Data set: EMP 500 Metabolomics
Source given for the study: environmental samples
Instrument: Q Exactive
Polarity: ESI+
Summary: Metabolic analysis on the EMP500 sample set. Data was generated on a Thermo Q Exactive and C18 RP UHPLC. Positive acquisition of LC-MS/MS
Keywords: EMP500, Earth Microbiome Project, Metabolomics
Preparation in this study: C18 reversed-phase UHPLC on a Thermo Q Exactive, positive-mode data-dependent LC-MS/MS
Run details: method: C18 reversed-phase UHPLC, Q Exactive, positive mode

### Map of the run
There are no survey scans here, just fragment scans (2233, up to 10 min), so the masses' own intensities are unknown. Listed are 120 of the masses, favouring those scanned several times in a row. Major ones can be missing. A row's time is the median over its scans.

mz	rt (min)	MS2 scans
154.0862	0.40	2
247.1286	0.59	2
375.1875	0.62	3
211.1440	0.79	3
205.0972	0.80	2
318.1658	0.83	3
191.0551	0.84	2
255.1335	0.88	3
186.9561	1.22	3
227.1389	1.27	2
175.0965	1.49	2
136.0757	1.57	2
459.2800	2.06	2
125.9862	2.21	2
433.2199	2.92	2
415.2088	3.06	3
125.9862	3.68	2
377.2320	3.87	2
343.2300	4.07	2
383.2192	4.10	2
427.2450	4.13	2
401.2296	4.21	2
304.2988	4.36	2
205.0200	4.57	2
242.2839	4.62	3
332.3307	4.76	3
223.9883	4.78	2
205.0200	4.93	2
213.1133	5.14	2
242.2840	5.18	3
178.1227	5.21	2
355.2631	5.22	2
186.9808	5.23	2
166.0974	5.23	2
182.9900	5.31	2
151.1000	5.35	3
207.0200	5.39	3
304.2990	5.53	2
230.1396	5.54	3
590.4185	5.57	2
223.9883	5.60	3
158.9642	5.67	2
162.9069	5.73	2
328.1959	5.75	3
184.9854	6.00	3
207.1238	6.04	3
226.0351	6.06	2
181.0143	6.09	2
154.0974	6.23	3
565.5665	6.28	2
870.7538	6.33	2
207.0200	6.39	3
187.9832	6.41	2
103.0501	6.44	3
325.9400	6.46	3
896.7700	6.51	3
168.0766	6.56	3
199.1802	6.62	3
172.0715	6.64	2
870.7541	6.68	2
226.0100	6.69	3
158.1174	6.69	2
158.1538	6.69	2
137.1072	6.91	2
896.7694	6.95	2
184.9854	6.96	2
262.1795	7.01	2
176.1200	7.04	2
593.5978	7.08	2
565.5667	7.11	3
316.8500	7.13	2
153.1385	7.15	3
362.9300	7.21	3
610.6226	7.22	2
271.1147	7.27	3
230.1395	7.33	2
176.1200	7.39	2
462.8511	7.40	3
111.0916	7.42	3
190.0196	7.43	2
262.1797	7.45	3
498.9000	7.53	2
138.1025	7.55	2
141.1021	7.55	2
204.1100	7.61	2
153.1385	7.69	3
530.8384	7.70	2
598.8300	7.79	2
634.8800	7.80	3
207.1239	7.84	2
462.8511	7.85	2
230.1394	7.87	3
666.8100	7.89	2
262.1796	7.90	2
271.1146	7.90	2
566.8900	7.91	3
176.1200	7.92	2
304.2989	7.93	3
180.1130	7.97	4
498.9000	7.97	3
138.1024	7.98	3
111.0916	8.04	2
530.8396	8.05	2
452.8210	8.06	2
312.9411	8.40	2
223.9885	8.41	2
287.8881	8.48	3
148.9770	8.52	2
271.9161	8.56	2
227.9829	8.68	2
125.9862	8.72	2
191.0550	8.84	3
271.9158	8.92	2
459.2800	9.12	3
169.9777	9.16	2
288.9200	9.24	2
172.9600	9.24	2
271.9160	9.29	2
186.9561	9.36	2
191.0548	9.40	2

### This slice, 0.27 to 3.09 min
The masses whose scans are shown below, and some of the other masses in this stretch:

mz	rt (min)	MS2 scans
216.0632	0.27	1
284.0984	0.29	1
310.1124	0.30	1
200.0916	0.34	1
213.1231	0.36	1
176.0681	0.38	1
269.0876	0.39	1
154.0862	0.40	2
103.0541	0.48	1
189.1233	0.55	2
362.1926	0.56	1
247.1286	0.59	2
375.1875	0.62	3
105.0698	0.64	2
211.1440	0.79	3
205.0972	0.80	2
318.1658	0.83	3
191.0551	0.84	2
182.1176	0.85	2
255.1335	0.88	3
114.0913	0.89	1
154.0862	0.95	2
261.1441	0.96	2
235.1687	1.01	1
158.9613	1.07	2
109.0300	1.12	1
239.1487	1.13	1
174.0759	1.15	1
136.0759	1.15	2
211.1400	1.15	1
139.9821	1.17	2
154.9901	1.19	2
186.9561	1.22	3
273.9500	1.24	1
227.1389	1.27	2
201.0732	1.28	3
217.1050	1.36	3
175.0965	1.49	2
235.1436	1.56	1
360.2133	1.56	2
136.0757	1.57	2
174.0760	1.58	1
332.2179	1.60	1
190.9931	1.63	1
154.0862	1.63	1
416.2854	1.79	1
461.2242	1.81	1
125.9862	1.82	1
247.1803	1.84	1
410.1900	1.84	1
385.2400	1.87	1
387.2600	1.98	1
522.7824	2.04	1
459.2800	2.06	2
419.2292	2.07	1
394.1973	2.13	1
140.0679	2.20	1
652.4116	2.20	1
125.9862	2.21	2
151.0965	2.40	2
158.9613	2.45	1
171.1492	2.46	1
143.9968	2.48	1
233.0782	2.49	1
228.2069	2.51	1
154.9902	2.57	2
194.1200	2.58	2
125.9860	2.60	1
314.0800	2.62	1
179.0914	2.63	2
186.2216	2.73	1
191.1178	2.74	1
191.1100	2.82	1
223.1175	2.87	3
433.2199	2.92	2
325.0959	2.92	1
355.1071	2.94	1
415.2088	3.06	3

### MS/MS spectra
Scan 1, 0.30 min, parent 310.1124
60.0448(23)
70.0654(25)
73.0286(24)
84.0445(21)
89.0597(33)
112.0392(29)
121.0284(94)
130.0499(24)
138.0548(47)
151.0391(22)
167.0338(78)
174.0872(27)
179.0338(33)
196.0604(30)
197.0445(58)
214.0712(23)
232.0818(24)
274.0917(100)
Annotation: Tentatively N-acetylneuraminate, CC(=O)NC1C(O)CC(O)(C(=O)O)OC1C(O)C(O)CO (C11H19NO9, [M+H]+). Class: Organooxygen compounds.
Chance of each structure for C11H19NO9 [M+H]+: 66% N-acetylneuraminate, CC(=O)NC1C(O)CC(O)(C(=O)O)OC1C(O)C(O)CO; 6% Aceneuramic acid, CC(=O)NC(C(O)CC(=O)C(=O)O)C(O)C(O)C(O)CO; 28% other
Annotated peaks: 274.0917 C11H16NO7+ (2 H2O lost); 232.0818 C9H14NO6+ (C2H6O3 lost); 214.0712 C9H12NO5+; 197.0445 C9H9O5+; 196.0604 C9H10NO4+; 179.0338 C9H7O4+; 167.0338 C8H7O4+; 151.0391 C8H7O3+; 138.0548 C7H8NO2+; 130.0499 C5H8NO3+ (C6H12O6 lost); 121.0284 C7H5O2+; 112.0392 C5H6NO2+ (C6H14O7 lost); 89.0597 C4H9O2+; 84.0445 C4H6NO+; 73.0286 C3H5O2+; 70.0654 C4H8N+; 60.0448 C2H6NO+

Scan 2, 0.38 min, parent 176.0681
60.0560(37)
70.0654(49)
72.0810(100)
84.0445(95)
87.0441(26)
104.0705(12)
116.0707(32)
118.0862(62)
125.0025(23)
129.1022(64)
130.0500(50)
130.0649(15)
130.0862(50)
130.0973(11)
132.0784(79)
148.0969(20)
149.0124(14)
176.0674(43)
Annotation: Tentative composition C8H11NNaO2+.
Annotated peaks: 176.0674 precursor; 132.0784 C7H11NNa+ (CO2 lost); 116.0707 C5H10NO2+ (C3HNa lost); 104.0705 C4H10NO2+ (C4HNa lost); 87.0441 C4H7O2+ (C4H4NNa lost); 84.0445 C4H6NO+ (C4H5NaO lost); 72.0810 C4H10N+ (C4HNaO2 lost); 70.0654 C4H8N+ (C4H3NaO2 lost)

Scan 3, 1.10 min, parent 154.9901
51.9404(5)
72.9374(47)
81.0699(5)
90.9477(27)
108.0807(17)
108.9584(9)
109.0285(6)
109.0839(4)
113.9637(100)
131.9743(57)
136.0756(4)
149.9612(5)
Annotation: Likely inorganic or metal-containing ion.

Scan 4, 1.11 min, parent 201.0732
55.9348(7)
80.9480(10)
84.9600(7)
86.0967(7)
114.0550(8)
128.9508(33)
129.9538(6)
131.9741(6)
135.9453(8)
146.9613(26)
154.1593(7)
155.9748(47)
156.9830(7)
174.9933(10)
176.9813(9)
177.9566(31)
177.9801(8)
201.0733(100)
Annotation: Likely inorganic or metal-containing ion.

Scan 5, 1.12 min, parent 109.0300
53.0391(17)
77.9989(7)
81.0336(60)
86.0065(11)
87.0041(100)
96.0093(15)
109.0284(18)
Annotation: C6H5O2+; most likely C6H4O2 as [M+H]+. No structure assigned. Some main peaks are unassigned, so the spectrum may be mixed.

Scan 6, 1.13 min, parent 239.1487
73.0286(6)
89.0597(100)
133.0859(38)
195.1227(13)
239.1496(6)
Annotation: [M+H]+ of C10H22O6, probably pentaethylene glycol, OCCOCCOCCOCCOCCO. Class: Organooxygen compounds.
Chance of each structure for C10H22O6 [M+H]+: 88% pentaethylene glycol, OCCOCCOCCOCCOCCO; 12% other
Annotated peaks: 239.1496 precursor; 195.1227 C8H19O5+ (C2H4O lost); 133.0859 C6H13O3+ from *CCOCCOCCO; 89.0597 C4H9O2+ from *CCOCCO; 73.0286 C3H5O2+

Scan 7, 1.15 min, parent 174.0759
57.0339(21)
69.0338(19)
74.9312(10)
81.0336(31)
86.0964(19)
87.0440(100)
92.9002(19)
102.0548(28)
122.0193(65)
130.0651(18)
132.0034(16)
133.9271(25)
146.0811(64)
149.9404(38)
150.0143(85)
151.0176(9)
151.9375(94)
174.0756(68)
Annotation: Tentative composition C7H12NO4+. This spectrum alone may not be enough to confirm it.

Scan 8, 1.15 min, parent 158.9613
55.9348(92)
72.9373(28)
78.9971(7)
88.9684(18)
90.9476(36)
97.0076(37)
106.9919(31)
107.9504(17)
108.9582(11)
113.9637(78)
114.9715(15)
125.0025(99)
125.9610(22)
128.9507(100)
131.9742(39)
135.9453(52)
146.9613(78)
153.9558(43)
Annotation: Likely salt cluster ion.

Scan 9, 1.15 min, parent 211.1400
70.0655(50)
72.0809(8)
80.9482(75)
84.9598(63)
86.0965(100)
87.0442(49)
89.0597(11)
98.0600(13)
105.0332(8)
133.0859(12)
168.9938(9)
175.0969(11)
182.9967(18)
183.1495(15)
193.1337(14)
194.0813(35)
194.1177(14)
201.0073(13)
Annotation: Small ions: 89.0597 C4H9O2+, 87.0442 C4H7O2+, 86.0965 C5H12N+, 72.0809 C4H10N+. Commonly read as 86.0965 (leucine or isoleucine immonium), though other structures fit. No confident formula. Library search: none.

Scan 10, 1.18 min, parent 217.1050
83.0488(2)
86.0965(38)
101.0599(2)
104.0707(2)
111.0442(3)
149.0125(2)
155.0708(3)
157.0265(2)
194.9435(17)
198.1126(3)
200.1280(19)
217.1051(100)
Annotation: Tentatively Azimexon, CC(C)(N1CC1C#N)N1CC1C(N)=O (C9H14N4O, [M+Na]+). This scan alone may not settle the call.
Chance of each structure for C9H14N4O [M+Na]+: 56% Azimexon, CC(C)(N1CC1C#N)N1CC1C(N)=O; 44% other
Annotated peaks: 217.1051 precursor; 86.0965 C5H12N+ (C4H2N3NaO lost); 83.0488 C5H7O+ (C4H7N4Na lost)

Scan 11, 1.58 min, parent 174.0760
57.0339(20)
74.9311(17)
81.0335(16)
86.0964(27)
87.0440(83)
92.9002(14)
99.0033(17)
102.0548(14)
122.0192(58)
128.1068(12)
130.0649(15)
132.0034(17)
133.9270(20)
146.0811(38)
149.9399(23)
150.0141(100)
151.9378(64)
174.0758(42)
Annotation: Tentative composition C7H12NO4+. This spectrum alone may not be enough to confirm it. Some main peaks are unassigned, so the spectrum may be mixed.

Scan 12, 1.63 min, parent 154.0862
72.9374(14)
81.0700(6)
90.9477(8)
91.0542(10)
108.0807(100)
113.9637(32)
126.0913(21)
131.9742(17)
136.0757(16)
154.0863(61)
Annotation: Ion formula C8H12NO2+; adduct and structure open. This scan alone may not settle the call.
Annotated peaks: 154.0863 precursor; 136.0757 C8H10NO+ (H2O lost); 126.0913 C7H12NO+ (CO lost); 108.0807 C7H10N+ (CH2O2 lost); 91.0542 C7H7+ (CH5NO2 lost); 81.0700 C6H9+ (C2H3NO2 lost)

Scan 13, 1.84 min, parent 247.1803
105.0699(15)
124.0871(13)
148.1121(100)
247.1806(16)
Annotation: Tentative composition C15H23N2O+.
Chance of each structure for C15H22N2O [M+H]+: 36% 2-(2-phenylethylamino)-1-pyrrolidin-1-ylpropan-1-one, CC(NCCc1ccccc1)C(=O)N1CCCC1; 64% other
Annotated peaks: 247.1806 precursor; 148.1121 C10H14N+ (C5H9NO lost); 105.0699 C8H9+ (C7H14N2O lost)

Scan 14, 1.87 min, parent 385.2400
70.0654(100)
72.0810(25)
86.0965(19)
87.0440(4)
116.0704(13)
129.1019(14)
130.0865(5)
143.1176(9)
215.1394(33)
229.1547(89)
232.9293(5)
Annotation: Small ions: 116.0704 C5H10NO2+, 86.0965 C5H12N+, 72.0810 C4H10N+, 70.0654 C4H8N+. Commonly read as 86.0965 (leucine or isoleucine immonium), 70.0654 (proline immonium), though other structures fit. No confident formula. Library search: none.

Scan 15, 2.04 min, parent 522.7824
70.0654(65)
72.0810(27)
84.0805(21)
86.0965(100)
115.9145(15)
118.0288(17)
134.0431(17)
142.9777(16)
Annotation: Small ions: 86.0965 C5H12N+, 84.0805 C5H10N+, 72.0810 C4H10N+, 70.0654 C4H8N+. Commonly read as 86.0965 (leucine or isoleucine immonium), 84.0805 (lysine or pipecolate immonium), 70.0654 (proline immonium), though other structures fit. No confident formula. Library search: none.

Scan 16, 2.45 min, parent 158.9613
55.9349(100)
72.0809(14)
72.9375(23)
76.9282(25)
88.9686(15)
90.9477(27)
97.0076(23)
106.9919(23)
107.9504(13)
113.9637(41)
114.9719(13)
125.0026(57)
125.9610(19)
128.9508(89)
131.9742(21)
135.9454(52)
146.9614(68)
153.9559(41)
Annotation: Likely salt cluster ion.

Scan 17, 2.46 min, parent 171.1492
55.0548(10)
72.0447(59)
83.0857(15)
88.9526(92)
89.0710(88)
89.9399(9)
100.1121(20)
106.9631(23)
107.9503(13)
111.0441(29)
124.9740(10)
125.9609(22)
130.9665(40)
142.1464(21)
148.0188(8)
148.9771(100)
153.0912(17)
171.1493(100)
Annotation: C9H19N2O+; most likely C9H18N2O as [M+H]+. No structure assigned. Some main peaks are unassigned, so the spectrum may be mixed.

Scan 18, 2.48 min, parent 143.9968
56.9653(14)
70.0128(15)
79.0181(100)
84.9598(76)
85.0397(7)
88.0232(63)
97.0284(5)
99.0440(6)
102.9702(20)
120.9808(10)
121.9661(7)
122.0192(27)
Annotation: Small ions: 79.0181 C5H3O+. No confident formula. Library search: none.

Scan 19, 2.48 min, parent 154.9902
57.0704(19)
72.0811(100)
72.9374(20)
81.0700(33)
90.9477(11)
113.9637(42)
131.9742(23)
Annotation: Probably not a sample metabolite as such: iron adduct ion, FeC4H7N2O+.

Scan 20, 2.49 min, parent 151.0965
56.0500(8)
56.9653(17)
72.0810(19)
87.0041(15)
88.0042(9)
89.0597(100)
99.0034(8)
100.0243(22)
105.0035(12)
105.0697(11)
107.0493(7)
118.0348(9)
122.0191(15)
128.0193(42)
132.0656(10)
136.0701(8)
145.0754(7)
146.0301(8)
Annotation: C6H15O4+; most likely C6H14O4 as [M+H]+. No structure assigned. Some main peaks are unassigned, so the spectrum may be mixed.

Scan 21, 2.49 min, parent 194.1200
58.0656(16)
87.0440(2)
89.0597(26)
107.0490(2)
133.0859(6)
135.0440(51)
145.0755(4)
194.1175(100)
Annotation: C11H16NO2+; most likely C11H15NO2 as [M+H]+. No structure assigned.
Chance of each structure for C11H15NO2 [M+H]+: 20% Butyl 4-aminobenzoate, CCCCOC(=O)c1ccc(N)cc1; 4% pentyl pyridine-4-carboxylate, CCCCCOC(=O)c1ccncc1; 76% other
Annotated peaks: 194.1175 precursor; 135.0440 C8H7O2+ (C3H9N lost); 107.0490 C7H7O+ (C4H9NO lost); 87.0440 C4H7O2+ (C7H9N lost); 58.0656 C3H8N+ (C8H8O2 lost)

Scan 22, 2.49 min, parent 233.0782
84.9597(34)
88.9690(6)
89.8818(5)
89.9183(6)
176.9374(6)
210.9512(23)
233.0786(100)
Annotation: Ion formula C11H14NaO4+; adduct and structure open. This scan alone may not settle the call.

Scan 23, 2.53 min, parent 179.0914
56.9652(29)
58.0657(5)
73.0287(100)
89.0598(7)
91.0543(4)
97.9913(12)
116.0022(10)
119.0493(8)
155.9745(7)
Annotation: Tentative composition C7H15O5+.
Chance of each structure for C7H14O5 [M+H]+: 40% 2-[2-(2-hydroxyethoxy)ethoxy]ethyl formate, O=COCCOCCOCCO; 60% other
Annotated peaks: 89.0598 C4H9O2+ (C3H6O3 lost); 73.0287 C3H5O2+ (C4H10O3 lost)

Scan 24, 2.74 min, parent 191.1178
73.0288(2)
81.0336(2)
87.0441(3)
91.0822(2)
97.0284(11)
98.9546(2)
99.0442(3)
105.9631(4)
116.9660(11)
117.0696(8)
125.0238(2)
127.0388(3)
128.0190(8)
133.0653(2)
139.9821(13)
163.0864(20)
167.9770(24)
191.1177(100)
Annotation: Mass differences fit C2H4 to 163.0864. Small ions: 117.0696 C9H9+, 81.0336 C5H5O+. No confident formula. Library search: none.

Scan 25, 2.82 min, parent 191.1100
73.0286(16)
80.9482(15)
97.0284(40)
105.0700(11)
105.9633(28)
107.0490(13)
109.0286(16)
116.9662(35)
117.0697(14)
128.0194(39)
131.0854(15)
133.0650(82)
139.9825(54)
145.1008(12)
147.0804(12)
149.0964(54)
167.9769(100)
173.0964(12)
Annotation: Small ions: 73.0286 C3H5O2+. No confident formula. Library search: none.

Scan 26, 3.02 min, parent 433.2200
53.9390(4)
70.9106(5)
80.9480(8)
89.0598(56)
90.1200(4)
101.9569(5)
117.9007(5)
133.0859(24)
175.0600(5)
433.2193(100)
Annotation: Tentative composition C22H34NaO7+. This scan alone may not settle the call.
Annotated peaks: 433.2193 precursor; 175.0600 C7H11O5+; 133.0859 C6H13O3+; 89.0598 C4H9O2+

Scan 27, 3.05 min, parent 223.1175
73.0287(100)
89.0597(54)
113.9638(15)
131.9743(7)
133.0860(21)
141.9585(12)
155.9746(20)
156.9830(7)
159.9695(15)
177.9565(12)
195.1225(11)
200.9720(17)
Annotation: Tentatively 2-[2-[2-(2-hydroxyethoxy)ethoxy]ethoxy]ethyl formate, O=COCCOCCOCCOCCO (C9H18O6, [M+H]+). Class: Carboxylic acids and derivatives.
Chance of each structure for C9H18O6 [M+H]+: 51% 2-[2-[2-(2-hydroxyethoxy)ethoxy]ethoxy]ethyl formate, O=COCCOCCOCCOCCO; 49% other
Annotated peaks: 195.1225 C8H19O5+ (CO lost); 133.0860 C6H13O3+ (C3H6O3 lost); 89.0597 C4H9O2+ (C5H10O4 lost); 73.0287 C3H5O2+ (C6H14O4 lost)

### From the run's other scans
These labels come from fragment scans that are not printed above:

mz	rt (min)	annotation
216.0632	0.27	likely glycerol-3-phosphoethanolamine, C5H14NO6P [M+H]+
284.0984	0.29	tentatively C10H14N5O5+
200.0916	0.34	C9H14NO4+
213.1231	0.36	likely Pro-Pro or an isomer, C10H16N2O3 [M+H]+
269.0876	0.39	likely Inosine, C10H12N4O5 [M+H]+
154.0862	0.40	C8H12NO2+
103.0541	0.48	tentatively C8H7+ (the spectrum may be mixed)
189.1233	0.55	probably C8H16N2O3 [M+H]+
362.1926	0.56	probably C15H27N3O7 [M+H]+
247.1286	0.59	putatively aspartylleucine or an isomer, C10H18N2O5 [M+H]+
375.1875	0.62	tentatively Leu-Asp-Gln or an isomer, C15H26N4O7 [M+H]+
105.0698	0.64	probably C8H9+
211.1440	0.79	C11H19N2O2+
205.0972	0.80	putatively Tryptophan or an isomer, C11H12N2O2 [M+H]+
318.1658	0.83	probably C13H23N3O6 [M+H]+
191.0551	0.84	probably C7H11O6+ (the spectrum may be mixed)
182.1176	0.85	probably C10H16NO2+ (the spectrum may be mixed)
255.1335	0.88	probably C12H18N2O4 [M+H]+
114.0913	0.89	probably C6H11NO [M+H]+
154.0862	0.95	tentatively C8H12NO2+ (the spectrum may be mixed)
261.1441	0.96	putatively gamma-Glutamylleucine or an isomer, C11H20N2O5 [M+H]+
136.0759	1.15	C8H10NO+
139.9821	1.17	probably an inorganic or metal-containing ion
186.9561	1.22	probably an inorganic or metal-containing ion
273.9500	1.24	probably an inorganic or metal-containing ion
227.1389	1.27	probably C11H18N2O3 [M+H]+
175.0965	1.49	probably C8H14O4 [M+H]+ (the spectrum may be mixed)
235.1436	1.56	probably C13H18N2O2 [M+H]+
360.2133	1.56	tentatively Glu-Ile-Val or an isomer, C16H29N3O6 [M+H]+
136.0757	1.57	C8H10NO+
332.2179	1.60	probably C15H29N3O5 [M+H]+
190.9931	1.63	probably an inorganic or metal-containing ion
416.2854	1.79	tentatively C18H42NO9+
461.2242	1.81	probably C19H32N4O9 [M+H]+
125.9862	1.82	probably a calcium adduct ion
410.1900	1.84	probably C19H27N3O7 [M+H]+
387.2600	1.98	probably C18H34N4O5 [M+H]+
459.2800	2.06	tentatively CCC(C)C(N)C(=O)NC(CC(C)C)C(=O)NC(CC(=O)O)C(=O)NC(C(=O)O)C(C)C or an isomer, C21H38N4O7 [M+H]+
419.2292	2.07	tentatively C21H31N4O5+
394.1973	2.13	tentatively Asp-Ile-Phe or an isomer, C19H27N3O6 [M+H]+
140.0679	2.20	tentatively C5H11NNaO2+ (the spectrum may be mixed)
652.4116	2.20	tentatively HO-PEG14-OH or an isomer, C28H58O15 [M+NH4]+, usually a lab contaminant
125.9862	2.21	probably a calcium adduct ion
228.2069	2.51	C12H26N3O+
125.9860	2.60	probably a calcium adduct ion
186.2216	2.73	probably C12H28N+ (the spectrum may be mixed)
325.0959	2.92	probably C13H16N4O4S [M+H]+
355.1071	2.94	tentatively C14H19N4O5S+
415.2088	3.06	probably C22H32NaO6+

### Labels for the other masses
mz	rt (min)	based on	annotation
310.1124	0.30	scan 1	tentatively N-acetylneuraminate, C11H19NO9 [M+H]+
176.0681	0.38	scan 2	tentatively C8H11NNaO2+
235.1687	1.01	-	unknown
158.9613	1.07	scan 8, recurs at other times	probably a salt cluster ion (perhaps background, or a peak's tail)
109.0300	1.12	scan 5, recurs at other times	probably C6H4O2 [M+H]+ (the spectrum may be mixed) (perhaps background, or a peak's tail)
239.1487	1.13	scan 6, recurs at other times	likely pentaethylene glycol, C10H22O6 [M+H]+, usually a lab contaminant (perhaps background, or a peak's tail)
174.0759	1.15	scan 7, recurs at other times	tentatively C7H12NO4+ (perhaps background, or a peak's tail)
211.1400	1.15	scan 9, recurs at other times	unknown (perhaps background, or a peak's tail)
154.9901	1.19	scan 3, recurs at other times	probably an inorganic or metal-containing ion (perhaps background, or a peak's tail)
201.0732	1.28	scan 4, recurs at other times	probably an inorganic or metal-containing ion (perhaps background, or a peak's tail)
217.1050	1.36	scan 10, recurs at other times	tentatively Azimexon, C9H14N4O [M+Na]+ (perhaps background, or a peak's tail)
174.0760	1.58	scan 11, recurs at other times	tentatively C7H12NO4+ (the spectrum may be mixed) (perhaps background, or a peak's tail)
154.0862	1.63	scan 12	probably C8H12NO2+
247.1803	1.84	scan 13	tentatively C15H23N2O+
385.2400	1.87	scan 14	unknown
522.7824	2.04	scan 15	unknown
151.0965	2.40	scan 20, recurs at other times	probably C6H14O4 [M+H]+ (the spectrum may be mixed) (perhaps background, or a peak's tail)
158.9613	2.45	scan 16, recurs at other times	probably a salt cluster ion (perhaps background, or a peak's tail)
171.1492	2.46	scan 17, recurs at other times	probably C9H18N2O [M+H]+ (the spectrum may be mixed) (perhaps background, or a peak's tail)
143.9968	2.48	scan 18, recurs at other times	unknown (perhaps background, or a peak's tail)
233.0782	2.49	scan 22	probably C11H14NaO4+
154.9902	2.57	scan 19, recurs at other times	probably an iron adduct ion (perhaps background, or a peak's tail)
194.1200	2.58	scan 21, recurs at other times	probably C11H15NO2 [M+H]+ (perhaps background, or a peak's tail)
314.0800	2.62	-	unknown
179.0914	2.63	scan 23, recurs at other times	tentatively C7H15O5+ (perhaps background, or a peak's tail)
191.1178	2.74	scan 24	unknown
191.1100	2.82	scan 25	unknown
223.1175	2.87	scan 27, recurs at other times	tentatively 2-[2-[2-(2-hydroxyethoxy)ethoxy]ethoxy]ethyl formate, C9H18O6 [M+H]+, usually a lab contaminant (perhaps background, or a peak's tail)
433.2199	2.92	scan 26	tentatively C22H34NaO7+